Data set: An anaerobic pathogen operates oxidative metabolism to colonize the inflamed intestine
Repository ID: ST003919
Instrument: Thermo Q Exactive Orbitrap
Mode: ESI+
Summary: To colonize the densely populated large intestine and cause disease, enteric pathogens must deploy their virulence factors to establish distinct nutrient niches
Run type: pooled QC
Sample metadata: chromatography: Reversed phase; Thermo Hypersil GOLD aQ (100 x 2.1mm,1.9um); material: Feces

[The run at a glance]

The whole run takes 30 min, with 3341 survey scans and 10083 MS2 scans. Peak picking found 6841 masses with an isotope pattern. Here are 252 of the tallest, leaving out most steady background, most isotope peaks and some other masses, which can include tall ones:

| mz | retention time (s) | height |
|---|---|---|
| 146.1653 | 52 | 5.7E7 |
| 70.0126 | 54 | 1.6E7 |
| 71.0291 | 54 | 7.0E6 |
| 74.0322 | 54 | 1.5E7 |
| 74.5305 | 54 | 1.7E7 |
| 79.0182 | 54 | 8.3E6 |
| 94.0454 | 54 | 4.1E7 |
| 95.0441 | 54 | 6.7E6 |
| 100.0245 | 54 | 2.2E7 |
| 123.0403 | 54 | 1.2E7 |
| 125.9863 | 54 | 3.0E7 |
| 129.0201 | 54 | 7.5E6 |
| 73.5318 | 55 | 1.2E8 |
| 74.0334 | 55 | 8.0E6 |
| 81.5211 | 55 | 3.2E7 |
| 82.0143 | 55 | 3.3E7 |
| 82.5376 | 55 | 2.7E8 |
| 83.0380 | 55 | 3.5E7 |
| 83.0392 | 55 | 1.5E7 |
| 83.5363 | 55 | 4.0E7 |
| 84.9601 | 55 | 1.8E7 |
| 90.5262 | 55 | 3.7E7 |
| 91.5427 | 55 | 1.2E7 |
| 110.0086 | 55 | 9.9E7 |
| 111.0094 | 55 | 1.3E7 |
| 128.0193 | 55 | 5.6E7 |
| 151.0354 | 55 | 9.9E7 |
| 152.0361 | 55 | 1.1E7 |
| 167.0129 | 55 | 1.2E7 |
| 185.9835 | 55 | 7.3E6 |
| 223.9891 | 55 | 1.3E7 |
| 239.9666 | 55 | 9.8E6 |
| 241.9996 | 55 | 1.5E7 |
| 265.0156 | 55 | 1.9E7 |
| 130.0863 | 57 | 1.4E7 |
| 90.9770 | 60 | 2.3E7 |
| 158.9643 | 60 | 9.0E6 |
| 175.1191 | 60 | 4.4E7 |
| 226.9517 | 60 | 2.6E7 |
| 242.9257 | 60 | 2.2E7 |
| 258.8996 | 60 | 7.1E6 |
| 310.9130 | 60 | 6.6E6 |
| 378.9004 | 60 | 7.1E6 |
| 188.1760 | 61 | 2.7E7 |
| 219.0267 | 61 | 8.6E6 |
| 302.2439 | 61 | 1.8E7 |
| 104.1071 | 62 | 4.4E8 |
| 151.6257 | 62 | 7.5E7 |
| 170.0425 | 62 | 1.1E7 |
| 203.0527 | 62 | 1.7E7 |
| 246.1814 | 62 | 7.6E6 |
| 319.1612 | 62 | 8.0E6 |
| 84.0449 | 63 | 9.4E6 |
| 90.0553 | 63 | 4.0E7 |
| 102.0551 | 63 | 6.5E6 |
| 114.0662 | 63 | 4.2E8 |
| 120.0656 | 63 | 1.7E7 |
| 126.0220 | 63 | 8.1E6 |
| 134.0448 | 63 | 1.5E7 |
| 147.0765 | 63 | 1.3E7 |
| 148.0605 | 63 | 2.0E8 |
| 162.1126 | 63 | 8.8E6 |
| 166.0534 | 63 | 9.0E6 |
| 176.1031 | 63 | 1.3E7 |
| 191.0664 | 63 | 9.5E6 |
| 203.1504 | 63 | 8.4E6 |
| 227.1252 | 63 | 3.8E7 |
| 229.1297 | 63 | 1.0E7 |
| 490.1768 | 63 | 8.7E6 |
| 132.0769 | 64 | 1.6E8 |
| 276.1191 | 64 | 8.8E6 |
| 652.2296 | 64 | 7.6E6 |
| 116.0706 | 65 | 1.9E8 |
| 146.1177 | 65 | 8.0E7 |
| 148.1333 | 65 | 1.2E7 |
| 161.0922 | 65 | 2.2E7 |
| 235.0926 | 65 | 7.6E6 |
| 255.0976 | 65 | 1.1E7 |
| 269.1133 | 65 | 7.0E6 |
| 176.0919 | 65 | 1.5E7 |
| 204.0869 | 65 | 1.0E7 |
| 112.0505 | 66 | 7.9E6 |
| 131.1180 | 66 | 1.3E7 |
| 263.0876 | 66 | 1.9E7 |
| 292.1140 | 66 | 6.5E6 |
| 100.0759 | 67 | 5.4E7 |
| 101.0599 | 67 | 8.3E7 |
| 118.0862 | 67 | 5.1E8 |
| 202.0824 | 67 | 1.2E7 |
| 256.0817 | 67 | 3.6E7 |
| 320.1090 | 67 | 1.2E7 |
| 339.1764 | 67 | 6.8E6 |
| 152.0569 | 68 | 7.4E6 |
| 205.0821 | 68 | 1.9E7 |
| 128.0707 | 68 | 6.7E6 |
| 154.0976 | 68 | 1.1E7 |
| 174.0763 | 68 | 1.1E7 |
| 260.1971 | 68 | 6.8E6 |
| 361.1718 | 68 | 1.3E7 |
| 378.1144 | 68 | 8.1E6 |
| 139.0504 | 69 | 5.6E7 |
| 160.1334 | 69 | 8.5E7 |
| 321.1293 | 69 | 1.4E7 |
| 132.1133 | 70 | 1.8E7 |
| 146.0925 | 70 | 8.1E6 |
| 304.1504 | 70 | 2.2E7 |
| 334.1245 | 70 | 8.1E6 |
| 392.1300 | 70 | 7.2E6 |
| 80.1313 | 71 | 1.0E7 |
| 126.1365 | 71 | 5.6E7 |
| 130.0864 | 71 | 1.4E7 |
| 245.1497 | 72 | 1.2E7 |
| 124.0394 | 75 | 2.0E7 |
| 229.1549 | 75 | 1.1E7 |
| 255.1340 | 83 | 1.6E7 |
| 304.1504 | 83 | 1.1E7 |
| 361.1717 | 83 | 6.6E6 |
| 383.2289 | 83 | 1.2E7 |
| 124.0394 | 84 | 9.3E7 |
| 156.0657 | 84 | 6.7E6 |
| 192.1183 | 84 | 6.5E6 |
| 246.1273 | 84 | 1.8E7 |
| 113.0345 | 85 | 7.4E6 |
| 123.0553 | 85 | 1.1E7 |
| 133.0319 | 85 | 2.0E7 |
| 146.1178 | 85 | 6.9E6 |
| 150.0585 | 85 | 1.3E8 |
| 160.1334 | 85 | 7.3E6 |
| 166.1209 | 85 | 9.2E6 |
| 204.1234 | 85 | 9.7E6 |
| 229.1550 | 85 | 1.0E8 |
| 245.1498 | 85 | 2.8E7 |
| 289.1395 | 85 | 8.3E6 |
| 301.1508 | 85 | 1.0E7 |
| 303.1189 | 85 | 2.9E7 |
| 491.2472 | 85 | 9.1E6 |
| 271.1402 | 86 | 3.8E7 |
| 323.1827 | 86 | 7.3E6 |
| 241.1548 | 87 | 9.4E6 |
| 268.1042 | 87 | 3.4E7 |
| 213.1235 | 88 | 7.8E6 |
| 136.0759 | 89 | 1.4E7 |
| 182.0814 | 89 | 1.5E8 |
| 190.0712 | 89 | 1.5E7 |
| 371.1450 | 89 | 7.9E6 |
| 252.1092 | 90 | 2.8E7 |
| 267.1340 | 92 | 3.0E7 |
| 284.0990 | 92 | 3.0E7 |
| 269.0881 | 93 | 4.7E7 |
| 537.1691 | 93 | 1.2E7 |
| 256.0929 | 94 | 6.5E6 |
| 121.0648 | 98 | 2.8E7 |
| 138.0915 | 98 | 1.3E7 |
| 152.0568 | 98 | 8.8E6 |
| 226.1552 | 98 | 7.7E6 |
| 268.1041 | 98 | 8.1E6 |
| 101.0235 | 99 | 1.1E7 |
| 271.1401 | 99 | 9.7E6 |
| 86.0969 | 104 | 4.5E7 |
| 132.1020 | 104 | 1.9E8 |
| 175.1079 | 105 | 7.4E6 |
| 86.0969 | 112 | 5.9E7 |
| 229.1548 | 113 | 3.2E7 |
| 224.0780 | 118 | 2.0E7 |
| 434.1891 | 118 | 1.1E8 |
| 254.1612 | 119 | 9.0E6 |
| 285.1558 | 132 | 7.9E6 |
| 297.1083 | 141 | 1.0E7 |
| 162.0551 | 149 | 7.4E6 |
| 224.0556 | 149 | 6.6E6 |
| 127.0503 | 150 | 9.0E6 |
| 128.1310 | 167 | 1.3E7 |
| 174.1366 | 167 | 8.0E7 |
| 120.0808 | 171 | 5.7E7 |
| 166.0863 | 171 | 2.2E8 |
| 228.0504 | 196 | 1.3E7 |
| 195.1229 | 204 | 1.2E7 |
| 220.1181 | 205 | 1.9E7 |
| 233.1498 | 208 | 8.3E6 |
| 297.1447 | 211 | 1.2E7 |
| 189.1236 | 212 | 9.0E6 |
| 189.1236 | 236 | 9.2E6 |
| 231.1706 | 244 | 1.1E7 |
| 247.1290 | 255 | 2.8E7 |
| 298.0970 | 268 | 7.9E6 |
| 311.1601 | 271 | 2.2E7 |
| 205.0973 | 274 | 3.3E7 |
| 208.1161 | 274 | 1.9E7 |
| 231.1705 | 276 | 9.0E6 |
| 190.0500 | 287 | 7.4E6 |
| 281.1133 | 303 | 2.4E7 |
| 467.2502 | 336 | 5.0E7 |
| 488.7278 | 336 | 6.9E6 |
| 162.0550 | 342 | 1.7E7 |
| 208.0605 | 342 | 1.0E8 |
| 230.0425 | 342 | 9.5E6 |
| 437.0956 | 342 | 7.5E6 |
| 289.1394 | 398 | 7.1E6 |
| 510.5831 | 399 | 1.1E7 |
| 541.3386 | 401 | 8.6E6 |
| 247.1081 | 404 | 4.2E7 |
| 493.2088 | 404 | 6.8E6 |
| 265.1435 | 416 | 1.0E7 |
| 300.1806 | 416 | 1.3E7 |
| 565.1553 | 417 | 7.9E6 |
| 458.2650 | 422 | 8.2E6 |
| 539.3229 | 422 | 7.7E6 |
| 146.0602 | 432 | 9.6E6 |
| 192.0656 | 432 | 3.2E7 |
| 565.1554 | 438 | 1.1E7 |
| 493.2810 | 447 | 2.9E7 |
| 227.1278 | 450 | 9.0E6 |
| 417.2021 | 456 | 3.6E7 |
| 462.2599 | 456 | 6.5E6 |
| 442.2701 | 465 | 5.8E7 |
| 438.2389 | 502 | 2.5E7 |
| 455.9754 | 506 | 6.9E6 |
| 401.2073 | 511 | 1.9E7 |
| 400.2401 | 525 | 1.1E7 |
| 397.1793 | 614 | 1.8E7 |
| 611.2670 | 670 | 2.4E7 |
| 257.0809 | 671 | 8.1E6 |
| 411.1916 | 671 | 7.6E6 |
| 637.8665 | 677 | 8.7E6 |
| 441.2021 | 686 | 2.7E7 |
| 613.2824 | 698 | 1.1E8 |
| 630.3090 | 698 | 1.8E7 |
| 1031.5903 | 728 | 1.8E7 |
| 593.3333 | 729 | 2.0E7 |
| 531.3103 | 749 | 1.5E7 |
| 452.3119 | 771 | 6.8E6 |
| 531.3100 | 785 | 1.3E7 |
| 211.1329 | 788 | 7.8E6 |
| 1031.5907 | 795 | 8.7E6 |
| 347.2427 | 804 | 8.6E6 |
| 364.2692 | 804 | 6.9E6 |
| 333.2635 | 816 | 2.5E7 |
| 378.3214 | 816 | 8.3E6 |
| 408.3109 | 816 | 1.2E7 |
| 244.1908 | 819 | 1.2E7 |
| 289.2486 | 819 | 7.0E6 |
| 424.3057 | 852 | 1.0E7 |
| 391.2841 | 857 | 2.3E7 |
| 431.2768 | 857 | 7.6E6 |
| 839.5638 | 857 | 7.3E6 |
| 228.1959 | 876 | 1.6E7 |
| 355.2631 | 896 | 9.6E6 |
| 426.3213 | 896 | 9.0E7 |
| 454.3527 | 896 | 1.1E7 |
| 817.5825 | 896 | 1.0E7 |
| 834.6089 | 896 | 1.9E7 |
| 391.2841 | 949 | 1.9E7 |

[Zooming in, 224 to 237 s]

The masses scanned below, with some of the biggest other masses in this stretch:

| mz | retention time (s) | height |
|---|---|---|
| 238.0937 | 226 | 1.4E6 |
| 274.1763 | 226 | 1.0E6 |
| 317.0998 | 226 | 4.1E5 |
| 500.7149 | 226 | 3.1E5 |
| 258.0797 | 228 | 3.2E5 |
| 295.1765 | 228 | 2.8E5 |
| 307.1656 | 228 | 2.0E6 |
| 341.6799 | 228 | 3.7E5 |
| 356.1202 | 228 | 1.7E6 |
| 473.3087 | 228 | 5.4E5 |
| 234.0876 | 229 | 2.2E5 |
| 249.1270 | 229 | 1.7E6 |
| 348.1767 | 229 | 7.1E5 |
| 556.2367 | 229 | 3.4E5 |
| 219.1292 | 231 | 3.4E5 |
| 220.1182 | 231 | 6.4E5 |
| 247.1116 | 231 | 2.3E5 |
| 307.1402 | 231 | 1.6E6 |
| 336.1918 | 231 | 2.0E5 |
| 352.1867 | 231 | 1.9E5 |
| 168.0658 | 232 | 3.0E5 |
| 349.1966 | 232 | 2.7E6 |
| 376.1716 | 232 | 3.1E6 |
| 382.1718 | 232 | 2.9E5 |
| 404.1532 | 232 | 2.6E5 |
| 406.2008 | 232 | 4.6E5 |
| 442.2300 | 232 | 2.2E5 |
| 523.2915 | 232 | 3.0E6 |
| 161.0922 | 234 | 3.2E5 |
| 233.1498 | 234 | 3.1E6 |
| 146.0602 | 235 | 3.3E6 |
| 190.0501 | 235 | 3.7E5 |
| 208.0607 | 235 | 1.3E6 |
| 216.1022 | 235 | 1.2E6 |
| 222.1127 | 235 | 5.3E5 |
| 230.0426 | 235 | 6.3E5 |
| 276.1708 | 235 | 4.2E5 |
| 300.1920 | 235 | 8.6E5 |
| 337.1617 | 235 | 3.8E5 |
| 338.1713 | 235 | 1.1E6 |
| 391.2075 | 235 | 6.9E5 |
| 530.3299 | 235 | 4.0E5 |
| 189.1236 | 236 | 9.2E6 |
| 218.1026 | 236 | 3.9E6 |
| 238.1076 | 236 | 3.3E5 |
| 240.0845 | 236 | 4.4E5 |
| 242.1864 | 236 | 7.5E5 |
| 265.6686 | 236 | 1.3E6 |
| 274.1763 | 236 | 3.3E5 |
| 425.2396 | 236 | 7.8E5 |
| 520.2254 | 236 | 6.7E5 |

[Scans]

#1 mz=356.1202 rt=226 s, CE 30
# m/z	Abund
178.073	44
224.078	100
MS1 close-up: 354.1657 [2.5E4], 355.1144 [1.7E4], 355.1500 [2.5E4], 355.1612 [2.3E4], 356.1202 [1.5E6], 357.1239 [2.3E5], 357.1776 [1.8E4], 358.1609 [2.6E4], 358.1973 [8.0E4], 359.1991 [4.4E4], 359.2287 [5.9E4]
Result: Ion C13H18N5O7+, likely [M+H]+ of C13H17N5O7; structure open. Estimated probability 0.99.
Possible structures for C13H17N5O7 [M+H]+ (probability):
  29% CC(Nc1nc(O)c2ncn(C3OC(CO)C(O)C3O)c2n1)C(=O)O
  71% none of these
Assigned peaks:
  224.078 C8H10N5O3+
  178.073 C7H8N5O+

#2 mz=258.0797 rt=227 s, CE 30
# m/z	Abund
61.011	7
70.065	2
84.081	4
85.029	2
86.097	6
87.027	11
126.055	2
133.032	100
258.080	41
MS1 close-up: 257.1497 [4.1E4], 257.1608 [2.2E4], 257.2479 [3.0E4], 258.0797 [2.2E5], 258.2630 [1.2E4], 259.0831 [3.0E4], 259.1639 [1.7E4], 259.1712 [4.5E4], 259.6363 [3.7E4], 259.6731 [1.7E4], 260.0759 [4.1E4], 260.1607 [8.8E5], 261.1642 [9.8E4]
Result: Formula only (level 4): ion C11H16NO4S+; adduct uncertain.
Assigned peaks:
  258.080 C11H16NO4S+ precursor
  133.032 C5H9O2S+
  87.027 C4H7S+
  86.097 C5H12N+
  61.011 C2H5S+

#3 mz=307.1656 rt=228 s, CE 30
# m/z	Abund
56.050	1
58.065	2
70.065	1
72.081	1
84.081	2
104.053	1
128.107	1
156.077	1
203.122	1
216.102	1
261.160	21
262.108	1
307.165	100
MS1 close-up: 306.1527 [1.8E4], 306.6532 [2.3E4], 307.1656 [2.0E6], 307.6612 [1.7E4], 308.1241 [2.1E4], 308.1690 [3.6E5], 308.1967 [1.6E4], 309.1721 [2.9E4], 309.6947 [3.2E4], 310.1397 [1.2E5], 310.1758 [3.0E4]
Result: Composition C16H23N2O4+; not identified further. Estimated probability 0.99.
Assigned peaks:
  307.165 C16H23N2O4+ precursor
  261.160 C15H21N2O2+
  216.102 C13H14NO2+
  128.107 C7H14NO+
  84.081 C5H10N+
  58.065 C3H8N+

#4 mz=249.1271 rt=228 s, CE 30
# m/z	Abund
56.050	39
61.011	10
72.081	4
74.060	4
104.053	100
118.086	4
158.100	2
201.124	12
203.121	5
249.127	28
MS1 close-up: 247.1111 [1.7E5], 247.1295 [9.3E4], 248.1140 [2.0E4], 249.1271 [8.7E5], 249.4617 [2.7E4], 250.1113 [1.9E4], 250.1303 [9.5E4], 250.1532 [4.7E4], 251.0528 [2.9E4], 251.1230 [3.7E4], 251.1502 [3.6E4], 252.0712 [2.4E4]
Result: Level 2: met-val | C10H20N2O3S | [M+H]+ | CSCCC(N)C(=O)NC(C(=O)O)C(C)C.
Assigned peaks:
  249.127 C10H21N2O3S+ precursor
  203.121 C9H19N2OS+
  201.124 C9H17N2O3+
  158.100 C8H16NS+
  118.086 C5H12NO2+
  104.053 C4H10NS+
  74.060 C3H8NO+
  72.081 C4H10N+ valine immonium
  61.011 C2H5S+
  56.050 C3H6N+

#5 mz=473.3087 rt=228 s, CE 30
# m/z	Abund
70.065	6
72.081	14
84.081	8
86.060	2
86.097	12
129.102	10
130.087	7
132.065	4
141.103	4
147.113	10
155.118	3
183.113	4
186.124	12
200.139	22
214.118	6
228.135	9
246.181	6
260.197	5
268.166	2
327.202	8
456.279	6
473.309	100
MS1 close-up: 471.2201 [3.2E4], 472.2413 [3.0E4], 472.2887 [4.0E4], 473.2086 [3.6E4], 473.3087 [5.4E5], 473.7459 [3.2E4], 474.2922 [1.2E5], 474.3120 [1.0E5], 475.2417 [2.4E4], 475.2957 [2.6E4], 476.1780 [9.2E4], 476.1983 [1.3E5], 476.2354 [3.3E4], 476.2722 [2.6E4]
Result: Ion C21H41N6O6+, likely [M+H]+ of C21H40N6O6; structure open. Estimated probability 0.96. Likely class: Polypeptides.
Possible structures for C21H40N6O6 [M+H]+ (probability):
  17% CC(C)CC(NC(=O)C(N)CC(N)=O)C(=O)NC(C(=O)NC(CCCCN)C(=O)O)C(C)C (in silico)
  5% CCC(C)C(NC(=O)C(N)CC(N)=O)C(=O)NC(C(=O)NC(CCCCN)C(=O)O)C(C)C (in silico)
  78% none of these
Assigned peaks:
  473.309 C21H41N6O6+ precursor
  327.202 C15H27N4O4+
  268.166 C13H22N3O3+
  260.197 C12H26N3O3+
  246.181 C11H24N3O3+
  228.135 C10H18N3O3+
  214.118 C9H16N3O3+
  200.139 C9H18N3O2+
  186.124 C8H16N3O2+
  183.113 C9H15N2O2+
  155.118 C8H15N2O+
  147.113 C6H15N2O2+
  141.103 C7H13N2O+
  132.065 C5H10NO3+
  130.087 C6H12NO2+
  129.102 C6H13N2O+
  86.097 C5H12N+
  86.060 C4H8NO+
  84.081 C5H10N+
  72.081 C4H10N+
  70.065 C4H8N+

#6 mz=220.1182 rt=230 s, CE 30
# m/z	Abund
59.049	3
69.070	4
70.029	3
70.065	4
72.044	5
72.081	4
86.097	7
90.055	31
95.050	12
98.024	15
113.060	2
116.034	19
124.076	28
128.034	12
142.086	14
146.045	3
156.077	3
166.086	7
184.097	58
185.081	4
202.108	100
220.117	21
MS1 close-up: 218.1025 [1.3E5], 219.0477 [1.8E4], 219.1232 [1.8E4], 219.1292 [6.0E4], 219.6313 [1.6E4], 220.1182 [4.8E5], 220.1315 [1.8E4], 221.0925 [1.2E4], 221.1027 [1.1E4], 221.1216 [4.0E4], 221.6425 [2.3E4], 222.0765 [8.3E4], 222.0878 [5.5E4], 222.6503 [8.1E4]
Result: Formula C9H17NO5, ion [M+H]+. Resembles pantothenic acid (CC(C)(CO)C(O)C(=O)NCCC(=O)O) but not peak for peak; possibly an isomer.
Assigned peaks:
  220.117 C9H18NO5+ precursor
  202.108 C9H16NO4+
  184.097 C9H14NO3+
  142.086 C7H12NO2+
  124.076 C7H10NO+
  116.034 C4H6NO3+
  113.060 C6H9O2+
  98.024 C4H4NO2+
  95.050 C6H7O+
  90.055 C3H8NO2+
  72.044 C3H6NO+
  70.029 C3H4NO+
  69.070 C5H9+
  59.049 C3H7O+

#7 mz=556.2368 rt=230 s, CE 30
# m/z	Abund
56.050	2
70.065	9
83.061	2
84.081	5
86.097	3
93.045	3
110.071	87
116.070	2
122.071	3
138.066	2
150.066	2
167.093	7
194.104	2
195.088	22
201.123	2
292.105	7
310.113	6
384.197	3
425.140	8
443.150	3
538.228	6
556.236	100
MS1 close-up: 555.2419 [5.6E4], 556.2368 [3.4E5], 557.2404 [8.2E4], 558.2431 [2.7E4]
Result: Ion C22H34N7O10+, likely [M+H]+ of C22H33N7O10; structure open. Estimated probability 0.98.
Possible structures for C22H33N7O10 [M+H]+ (probability):
  8% CC(C)CC(NC(=O)C(CC(=O)O)NC(=O)C(CC(=O)O)NC(=O)CNC(=O)C(N)Cc1cnc[nH]1)C(=O)O (in silico)
  6% CCC(C)C(NC(=O)C(CC(=O)O)NC(=O)C(CC(=O)O)NC(=O)CNC(=O)C(N)Cc1cnc[nH]1)C(=O)O (in silico)
  86% none of these
Assigned peaks:
  556.236 C22H34N7O10+ precursor
  538.228 C22H32N7O9+
  310.113 C11H20NO9+
  292.105 C12H14N5O4+
  195.088 C8H11N4O2+
  167.093 C7H11N4O+
  110.071 C5H8N3+
  84.081 C5H10N+
  70.065 C4H8N+

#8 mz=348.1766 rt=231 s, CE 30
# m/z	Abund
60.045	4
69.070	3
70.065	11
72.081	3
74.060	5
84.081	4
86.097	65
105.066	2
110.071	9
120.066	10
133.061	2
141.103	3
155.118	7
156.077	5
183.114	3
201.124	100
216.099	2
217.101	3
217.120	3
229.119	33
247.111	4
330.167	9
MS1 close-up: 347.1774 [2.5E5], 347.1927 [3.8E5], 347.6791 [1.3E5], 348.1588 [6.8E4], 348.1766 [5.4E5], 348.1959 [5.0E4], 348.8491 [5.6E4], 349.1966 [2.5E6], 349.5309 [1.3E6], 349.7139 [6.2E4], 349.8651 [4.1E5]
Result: Tentatively Ile-Asp-Thr, CCC(C)C(N)C(=O)NC(CC(=O)O)C(=O)NC(C(=O)O)C(C)O or a related isomer (C14H25N3O7, [M+H]+). Estimated probability 0.51.
Possible structures for C14H25N3O7 [M+H]+ (probability):
  20% Ile-Asp-Thr, CCC(C)C(N)C(=O)NC(CC(=O)O)C(=O)NC(C(=O)O)C(C)O
  5% Leu-Asp-Thr, CC(C)CC(N)C(=O)NC(CC(=O)O)C(=O)NC(C(=O)O)C(C)O
  75% none of these
Assigned peaks:
  330.167 C14H24N3O6+
  229.119 C10H17N2O4+
  201.124 C9H17N2O3+
  156.077 C6H10N3O2+
  155.118 C8H15N2O+
  120.066 C4H10NO3+
  110.071 C5H8N3+
  86.097 C5H12N+
  84.081 C5H10N+
  74.060 C3H8NO+
  70.065 C4H8N+
  60.045 C2H6NO+

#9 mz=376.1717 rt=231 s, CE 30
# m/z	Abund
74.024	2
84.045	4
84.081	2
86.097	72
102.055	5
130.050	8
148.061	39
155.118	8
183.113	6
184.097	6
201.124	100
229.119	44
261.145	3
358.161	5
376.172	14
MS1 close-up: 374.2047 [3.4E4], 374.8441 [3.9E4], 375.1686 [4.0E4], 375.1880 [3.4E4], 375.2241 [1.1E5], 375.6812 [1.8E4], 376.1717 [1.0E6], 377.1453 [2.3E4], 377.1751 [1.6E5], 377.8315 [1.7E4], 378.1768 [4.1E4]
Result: Ion C15H26N3O8+, likely [M+H]+ of C15H25N3O8; structure open. Estimated probability 0.99.
Possible structures for C15H25N3O8 [M+H]+ (probability):
  11% Asp-Ile-Glu, CCC(C)C(NC(=O)C(N)CC(=O)O)C(=O)NC(CCC(=O)O)C(=O)O
  9% Asp-Leu-Glu, CC(C)CC(NC(=O)C(N)CC(=O)O)C(=O)NC(CCC(=O)O)C(=O)O
  4% CC(C)CC(NC(=O)CC(N)C(=O)O)C(=O)NC(CCC(=O)O)C(=O)O (in silico)
  76% none of these
Assigned peaks:
  376.172 C15H26N3O8+ precursor
  358.161 C15H24N3O7+
  229.119 C10H17N2O4+
  201.124 C9H17N2O3+
  184.097 C9H14NO3+
  183.113 C9H15N2O2+
  155.118 C8H15N2O+
  148.061 C5H10NO4+
  130.050 C5H8NO3+
  102.055 C4H8NO2+
  86.097 C5H12N+
  84.045 C4H6NO+

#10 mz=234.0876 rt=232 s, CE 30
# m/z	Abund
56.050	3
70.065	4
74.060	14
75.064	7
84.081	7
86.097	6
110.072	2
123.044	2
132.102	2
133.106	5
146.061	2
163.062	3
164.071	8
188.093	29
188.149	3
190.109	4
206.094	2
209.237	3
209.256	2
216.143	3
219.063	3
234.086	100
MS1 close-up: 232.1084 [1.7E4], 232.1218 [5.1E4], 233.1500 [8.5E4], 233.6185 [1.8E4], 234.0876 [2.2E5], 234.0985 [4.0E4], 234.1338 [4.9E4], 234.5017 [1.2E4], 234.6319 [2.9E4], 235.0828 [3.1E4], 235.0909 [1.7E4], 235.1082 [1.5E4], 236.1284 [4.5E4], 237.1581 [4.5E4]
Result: Small ions: 132.102 C6H14NO2+, 123.044 C7H7O2+, 110.072 C5H8N3+, 86.097 C5H12N+, 84.081 C5H10N+, 74.060 C3H8NO+, 70.065 C4H8N+, 56.050 C3H6N+. No formula scored well. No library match.

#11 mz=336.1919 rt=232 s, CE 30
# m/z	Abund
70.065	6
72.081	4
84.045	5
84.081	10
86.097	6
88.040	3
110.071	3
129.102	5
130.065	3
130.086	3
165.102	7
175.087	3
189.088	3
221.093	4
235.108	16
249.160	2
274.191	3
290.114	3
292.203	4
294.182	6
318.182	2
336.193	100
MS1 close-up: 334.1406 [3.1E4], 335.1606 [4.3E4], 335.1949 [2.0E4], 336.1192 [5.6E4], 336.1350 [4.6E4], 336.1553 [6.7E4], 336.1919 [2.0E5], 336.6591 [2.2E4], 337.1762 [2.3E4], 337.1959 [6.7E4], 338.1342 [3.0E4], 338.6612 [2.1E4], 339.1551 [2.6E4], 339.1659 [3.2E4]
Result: Ion formula probably C17H26N3O4+. Estimated probability 0.78.
Assigned peaks:
  336.193 C17H26N3O4+ precursor
  318.182 C17H24N3O3+
  294.182 C15H24N3O3+
  292.203 C16H26N3O2+
  274.191 C16H24N3O+
  249.160 C14H21N2O2+
  235.108 C12H15N2O3+
  221.093 C11H13N2O3+
  189.088 C7H13N2O4+
  175.087 C10H11N2O+
  165.102 C9H13N2O+
  130.086 C6H12NO2+
  130.065 C9H8N+
  129.102 C6H13N2O+
  110.071 C5H8N3+
  88.040 C3H6NO2+
  86.097 C5H12N+
  84.081 C5H10N+
  84.045 C4H6NO+
  72.081 C4H10N+
  70.065 C4H8N+

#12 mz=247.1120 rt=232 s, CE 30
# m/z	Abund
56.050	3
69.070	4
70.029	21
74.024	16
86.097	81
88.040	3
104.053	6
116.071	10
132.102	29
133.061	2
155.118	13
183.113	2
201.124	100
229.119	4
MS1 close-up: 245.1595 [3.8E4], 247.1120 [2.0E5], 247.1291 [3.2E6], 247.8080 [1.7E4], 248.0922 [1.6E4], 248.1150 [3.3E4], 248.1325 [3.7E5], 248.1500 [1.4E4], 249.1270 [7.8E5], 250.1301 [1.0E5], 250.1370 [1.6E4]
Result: Ion formula probably C10H19N2O3S+. Estimated probability 0.68. The spectrum may be mixed.
Possible structures for C10H18N2O3S [M+H]+ (probability):
  24% Prolyl-Methionine, CSCCC(NC(=O)C1CCCN1)C(=O)O
  76% none of these
Assigned peaks:
  201.124 C9H17N2O3+
  155.118 C8H15N2O+
  132.102 C6H14NO2+
  116.071 C5H10NO2+
  104.053 C4H10NS+
  86.097 C5H12N+
  74.024 C2H4NO2+
  70.029 C3H4NO+

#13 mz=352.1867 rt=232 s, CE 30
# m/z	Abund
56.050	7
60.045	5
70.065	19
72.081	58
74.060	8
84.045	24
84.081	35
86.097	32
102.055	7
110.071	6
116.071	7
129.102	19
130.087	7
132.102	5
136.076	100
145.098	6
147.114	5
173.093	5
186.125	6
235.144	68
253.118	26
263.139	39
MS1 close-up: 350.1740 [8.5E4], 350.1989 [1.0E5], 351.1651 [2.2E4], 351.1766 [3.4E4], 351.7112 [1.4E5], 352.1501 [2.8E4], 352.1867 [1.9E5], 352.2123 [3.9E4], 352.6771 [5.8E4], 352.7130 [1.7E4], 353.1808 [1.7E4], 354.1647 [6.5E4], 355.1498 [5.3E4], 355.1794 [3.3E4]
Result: Tentatively Tyr-Val-Ala, CC(NC(=O)C(NC(=O)C(N)Cc1ccc(O)cc1)C(C)C)C(=O)O or a related isomer (C17H25N3O5, [M+H]+). Estimated probability 0.52. The spectrum may be mixed.
Possible structures for C17H25N3O5 [M+H]+ (probability):
  13% Tyr-Val-Ala, CC(NC(=O)C(NC(=O)C(N)Cc1ccc(O)cc1)C(C)C)C(=O)O
  12% Tyr-Ala-Val, CC(NC(=O)C(N)Cc1ccc(O)cc1)C(=O)NC(C(=O)O)C(C)C
  3% Val-Tyr-Ala, CC(NC(=O)C(Cc1ccc(O)cc1)NC(=O)C(N)C(C)C)C(=O)O
  72% none of these
Assigned peaks:
  263.139 C14H19N2O3+
  253.118 C12H17N2O4+
  235.144 C13H19N2O2+
  186.125 C8H16N3O2+
  173.093 C7H13N2O3+
  147.114 C6H15N2O2+
  145.098 C6H13N2O2+
  136.076 C8H10NO+
  132.102 C6H14NO2+
  130.087 C6H12NO2+
  129.102 C6H13N2O+
  116.071 C5H10NO2+
  110.071 C5H8N3+
  102.055 C4H8NO2+
  86.097 C5H12N+
  84.081 C5H10N+
  84.045 C4H6NO+
  74.060 C3H8NO+
  72.081 C4H10N+
  70.065 C4H8N+
  60.045 C2H6NO+
  56.050 C3H6N+

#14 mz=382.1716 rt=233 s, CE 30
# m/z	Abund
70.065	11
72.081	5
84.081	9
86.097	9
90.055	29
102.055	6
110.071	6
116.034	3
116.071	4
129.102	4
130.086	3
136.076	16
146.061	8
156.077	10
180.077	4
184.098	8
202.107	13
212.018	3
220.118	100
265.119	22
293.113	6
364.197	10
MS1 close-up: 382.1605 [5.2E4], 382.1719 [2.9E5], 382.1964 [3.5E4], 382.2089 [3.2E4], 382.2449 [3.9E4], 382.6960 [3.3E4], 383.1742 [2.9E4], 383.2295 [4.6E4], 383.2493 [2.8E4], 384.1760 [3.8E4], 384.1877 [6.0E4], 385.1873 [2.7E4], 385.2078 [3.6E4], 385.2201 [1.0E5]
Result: Tentatively CC(C)(COC1OC(CO)C(O)C(O)C1O)C(O)C(=O)NCCC(=O)O or a related isomer (C15H27NO10, [M+H]+). Estimated probability 0.50.
Assigned peaks:
  220.118 C9H18NO5+
  202.107 C9H16NO4+
  184.098 C9H14NO3+
  146.061 C9H8NO+
  136.076 C8H10NO+
  102.055 C4H8NO2+
  90.055 C3H8NO2+
  86.097 C5H12N+
  84.081 C5H10N+
  72.081 C4H10N+
  70.065 C4H8N+

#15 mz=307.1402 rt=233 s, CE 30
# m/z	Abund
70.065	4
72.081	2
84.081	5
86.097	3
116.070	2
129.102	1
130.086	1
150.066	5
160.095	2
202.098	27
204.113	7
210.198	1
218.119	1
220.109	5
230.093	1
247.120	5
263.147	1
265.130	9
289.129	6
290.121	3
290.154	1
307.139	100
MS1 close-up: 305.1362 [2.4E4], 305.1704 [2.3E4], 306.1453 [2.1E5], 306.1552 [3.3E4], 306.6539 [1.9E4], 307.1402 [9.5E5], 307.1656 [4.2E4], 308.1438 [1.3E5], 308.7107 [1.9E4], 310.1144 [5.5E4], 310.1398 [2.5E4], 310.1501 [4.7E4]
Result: Formula only (level 4): C14H18N4O4, [M+H]+.
Assigned peaks:
  307.139 C14H19N4O4+ precursor
  289.129 C14H17N4O3+
  265.130 C12H17N4O3+
  247.120 C12H15N4O2+
  230.093 C12H12N3O2+
  220.109 C11H14N3O2+
  218.119 C13H16NO2+
  204.113 C11H14N3O+
  202.098 C11H12N3O+
  150.066 C7H8N3O+
  116.070 C5H10NO2+
  86.097 C5H12N+
  84.081 C5H10N+
  72.081 C4H10N+
  70.065 C4H8N+

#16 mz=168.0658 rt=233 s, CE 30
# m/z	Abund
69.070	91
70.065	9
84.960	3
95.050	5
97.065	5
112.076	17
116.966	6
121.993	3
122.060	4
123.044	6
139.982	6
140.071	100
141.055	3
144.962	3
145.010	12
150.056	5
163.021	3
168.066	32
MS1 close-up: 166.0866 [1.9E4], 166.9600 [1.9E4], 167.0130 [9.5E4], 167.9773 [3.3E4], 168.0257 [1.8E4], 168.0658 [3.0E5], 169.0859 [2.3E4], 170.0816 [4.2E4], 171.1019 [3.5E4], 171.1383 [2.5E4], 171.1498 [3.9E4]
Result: Composition C8H10NO3+; not identified further. Estimated probability 0.99.
Assigned peaks:
  168.066 C8H10NO3+ precursor
  150.056 C8H8NO2+
  140.071 C7H10NO2+
  123.044 C7H7O2+
  122.060 C7H8NO+
  112.076 C6H10NO+
  97.065 C6H9O+
  95.050 C6H7O+
  70.065 C4H8N+
  69.070 C5H9+

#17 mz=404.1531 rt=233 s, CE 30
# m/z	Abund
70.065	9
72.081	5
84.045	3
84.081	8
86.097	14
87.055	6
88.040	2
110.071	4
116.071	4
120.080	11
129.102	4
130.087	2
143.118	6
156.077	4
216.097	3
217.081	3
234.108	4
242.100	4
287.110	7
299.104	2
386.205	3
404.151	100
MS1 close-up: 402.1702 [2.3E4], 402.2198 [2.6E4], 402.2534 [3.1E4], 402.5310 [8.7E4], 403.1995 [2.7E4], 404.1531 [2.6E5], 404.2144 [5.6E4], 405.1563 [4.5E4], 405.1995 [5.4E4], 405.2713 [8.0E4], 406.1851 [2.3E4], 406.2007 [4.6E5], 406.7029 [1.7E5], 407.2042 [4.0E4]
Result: Comes out with scan 14, and together they fit one molecule, C15H27NO10, as [M+H]+ there and [M+Na]+ here. That would make the ion C15H27NNaO10+.
Assigned peaks:
  404.151 C15H27NNaO10+ precursor
  287.110 C11H20NaO7+
  242.100 C9H17NNaO5+
  130.087 C6H12NO2+
  120.080 C8H10N+
  116.071 C5H10NO2+
  88.040 C3H6NO2+
  86.097 C5H12N+
  84.081 C5H10N+
  84.045 C4H6NO+
  72.081 C4H10N+
  70.065 C4H8N+

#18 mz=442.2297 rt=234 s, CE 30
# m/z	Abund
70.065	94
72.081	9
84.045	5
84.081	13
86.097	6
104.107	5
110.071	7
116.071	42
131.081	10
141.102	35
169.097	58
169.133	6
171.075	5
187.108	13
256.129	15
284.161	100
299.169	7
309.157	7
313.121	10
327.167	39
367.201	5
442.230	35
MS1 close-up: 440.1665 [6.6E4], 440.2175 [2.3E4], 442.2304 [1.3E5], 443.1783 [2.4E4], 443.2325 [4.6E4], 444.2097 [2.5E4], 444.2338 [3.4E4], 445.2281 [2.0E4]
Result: Ion C19H32N5O7+, likely [M+H]+ of C19H31N5O7; structure open. Estimated probability 0.97.
Possible structures for C19H31N5O7 [M+H]+ (probability):
  18% CC(NC(=O)C1CCCN1C(=O)C(C)NC(=O)C(N)CO)C(=O)N1CCCC1C(=O)O (in silico)
  82% none of these
Assigned peaks:
  442.230 C19H32N5O7+ precursor
  327.167 C14H23N4O5+
  309.157 C14H21N4O4+
  284.161 C13H22N3O4+
  256.129 C11H18N3O4+
  187.108 C8H15N2O3+
  169.133 C9H17N2O+
  169.097 C8H13N2O2+
  141.102 C7H13N2O+
  131.081 C5H11N2O2+
  116.071 C5H10NO2+
  110.071 C5H8N3+
  104.107 C5H14NO+
  86.097 C5H12N+
  84.081 C5H10N+
  84.045 C4H6NO+
  72.081 C4H10N+
  70.065 C4H8N+

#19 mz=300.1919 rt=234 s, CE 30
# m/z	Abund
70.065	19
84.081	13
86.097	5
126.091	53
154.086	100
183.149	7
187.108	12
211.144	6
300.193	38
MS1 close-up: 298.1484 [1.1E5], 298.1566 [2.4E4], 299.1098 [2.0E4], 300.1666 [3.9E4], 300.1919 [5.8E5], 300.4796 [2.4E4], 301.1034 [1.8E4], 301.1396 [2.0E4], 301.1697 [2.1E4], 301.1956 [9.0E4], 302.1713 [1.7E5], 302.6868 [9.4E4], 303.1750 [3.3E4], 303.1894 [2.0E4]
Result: Ion C14H26N3O4+, likely [M+H]+ of C14H25N3O4; structure open. Estimated probability 0.72.
Assigned peaks:
  300.193 C14H26N3O4+ precursor
  211.144 C11H19N2O2+
  187.108 C8H15N2O3+
  183.149 C10H19N2O+
  154.086 C8H12NO2+
  126.091 C7H12NO+
  86.097 C5H12N+
  84.081 C5H10N+
  70.065 C4H8N+

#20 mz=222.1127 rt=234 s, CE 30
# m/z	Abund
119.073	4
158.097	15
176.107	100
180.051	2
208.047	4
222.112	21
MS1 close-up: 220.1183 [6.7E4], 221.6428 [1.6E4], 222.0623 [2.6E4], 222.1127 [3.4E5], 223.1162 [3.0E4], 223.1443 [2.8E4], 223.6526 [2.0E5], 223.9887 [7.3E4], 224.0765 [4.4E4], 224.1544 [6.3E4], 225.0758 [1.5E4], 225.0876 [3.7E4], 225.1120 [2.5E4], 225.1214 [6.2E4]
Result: Tentatively 2-(2-oxopropylamino)-3-phenylpropanoic acid, CC(=O)CNC(Cc1ccccc1)C(=O)O (C12H15NO3, [M+H]+). Estimated probability 0.55.
Possible structures for C12H15NO3 [M+H]+ (probability):
  55% 2-(2-oxopropylamino)-3-phenylpropanoic acid, CC(=O)CNC(Cc1ccccc1)C(=O)O
  45% none of these
Assigned peaks:
  222.112 C12H16NO3+ precursor
  176.107 C11H14NO+
  158.097 C11H12N+

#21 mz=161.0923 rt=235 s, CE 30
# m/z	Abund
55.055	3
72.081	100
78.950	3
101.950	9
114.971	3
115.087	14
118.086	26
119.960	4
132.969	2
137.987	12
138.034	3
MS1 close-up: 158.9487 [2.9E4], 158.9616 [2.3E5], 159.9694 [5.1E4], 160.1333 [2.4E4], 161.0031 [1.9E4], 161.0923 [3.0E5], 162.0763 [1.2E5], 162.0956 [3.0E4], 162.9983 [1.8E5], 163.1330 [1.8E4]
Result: Tentatively N-carbamoyl-valine, CC(C)C(NC(N)=O)C(=O)O (C6H12N2O3, [M+H]+). This spectrum alone may not be enough to confirm it. Estimated probability 0.51.
Possible structures for C6H12N2O3 [M+H]+ (probability):
  51% N-carbamoyl-valine, CC(C)C(NC(N)=O)C(=O)O
  49% none of these
Assigned peaks:
  118.086 C5H12NO2+
  115.087 C5H11N2O+
  72.081 C4H10N+

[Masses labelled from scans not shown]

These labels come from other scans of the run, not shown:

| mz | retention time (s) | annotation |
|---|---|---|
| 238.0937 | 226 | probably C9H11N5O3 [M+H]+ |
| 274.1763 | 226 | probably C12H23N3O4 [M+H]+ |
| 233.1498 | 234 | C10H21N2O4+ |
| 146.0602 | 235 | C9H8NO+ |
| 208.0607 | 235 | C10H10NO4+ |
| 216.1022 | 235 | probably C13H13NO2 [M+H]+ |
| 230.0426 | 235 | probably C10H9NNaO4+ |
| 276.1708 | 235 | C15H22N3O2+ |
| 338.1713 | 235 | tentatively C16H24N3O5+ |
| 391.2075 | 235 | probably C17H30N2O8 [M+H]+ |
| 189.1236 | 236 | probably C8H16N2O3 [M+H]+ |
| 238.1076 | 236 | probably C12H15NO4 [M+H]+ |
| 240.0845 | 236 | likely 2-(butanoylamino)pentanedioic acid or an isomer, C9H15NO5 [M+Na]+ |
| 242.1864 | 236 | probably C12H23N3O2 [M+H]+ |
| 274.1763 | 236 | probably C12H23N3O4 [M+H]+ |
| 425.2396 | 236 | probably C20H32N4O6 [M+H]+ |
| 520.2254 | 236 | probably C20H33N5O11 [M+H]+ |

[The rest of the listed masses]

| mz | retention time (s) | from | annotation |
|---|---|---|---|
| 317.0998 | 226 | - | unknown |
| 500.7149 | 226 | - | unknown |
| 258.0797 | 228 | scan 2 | C11H16NO4S+ |
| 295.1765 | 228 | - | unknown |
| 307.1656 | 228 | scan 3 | C16H23N2O4+ |
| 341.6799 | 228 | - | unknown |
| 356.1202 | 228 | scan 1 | probably C13H17N5O7 [M+H]+ |
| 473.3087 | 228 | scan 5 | probably C21H40N6O6 [M+H]+ |
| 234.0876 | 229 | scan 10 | unknown |
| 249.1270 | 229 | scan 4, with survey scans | probably an isotope peak of 247.1291, and not the ion that its scan alone suggests |
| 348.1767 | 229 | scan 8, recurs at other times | tentatively Ile-Asp-Thr or an isomer, C14H25N3O7 [M+H]+ (perhaps background, or a peak's tail) |
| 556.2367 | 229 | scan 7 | probably C22H33N7O10 [M+H]+ |
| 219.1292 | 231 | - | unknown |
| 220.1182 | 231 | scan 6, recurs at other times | tentatively pantothenic acid or an isomer, C9H17NO5 [M+H]+ (perhaps background, or a peak's tail) |
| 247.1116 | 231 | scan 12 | tentatively C10H19N2O3S+ (the spectrum may be mixed) |
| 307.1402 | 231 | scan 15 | probably C14H18N4O4 [M+H]+ |
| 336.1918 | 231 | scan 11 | tentatively C17H26N3O4+ |
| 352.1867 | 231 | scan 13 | tentatively Tyr-Val-Ala or an isomer, C17H25N3O5 [M+H]+ (the spectrum may be mixed) |
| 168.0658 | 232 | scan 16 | C8H10NO3+ |
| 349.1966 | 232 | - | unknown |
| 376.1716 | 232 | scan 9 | probably C15H25N3O8 [M+H]+ |
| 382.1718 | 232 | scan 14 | tentatively CC(C)(COC1OC(CO)C(O)C(O)C1O)C(O)C(=O)NCCC(=O)O or an isomer, C15H27NO10 [M+H]+ |
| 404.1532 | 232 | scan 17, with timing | probably [M+Na]+ of the molecule that gives 382.1718 (C15H27NO10) |
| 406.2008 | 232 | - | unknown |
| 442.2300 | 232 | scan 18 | probably C19H31N5O7 [M+H]+ |
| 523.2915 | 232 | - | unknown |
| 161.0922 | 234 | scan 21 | tentatively N-carbamoyl-valine, C6H12N2O3 [M+H]+ |
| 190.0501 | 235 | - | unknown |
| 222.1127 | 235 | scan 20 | tentatively 2-(2-oxopropylamino)-3-phenylpropanoic acid, C12H15NO3 [M+H]+ |
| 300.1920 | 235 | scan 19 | probably C14H25N3O4 [M+H]+ |
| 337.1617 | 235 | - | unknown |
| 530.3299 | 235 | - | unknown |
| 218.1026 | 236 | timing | probably [M+H]+ of the molecule that gives 240.0845 (likely 2-(butanoylamino)pentanedioic acid or an isomer) |
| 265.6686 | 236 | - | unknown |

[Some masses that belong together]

- At 232 s, 2 masses probably come from one molecule, tentatively CC(C)(COC1OC(CO)C(O)C(O)C1O)C(O)C(=O)NCCC(=O)O or an isomer (C15H27NO10): 382.1718 [M+H]+ and 404.1532 [M+Na]+.
- At 236 s, 2 masses probably come from one molecule, likely 2-(butanoylamino)pentanedioic acid or an isomer (C9H15NO5): 240.0845 [M+Na]+ and 218.1026 [M+H]+.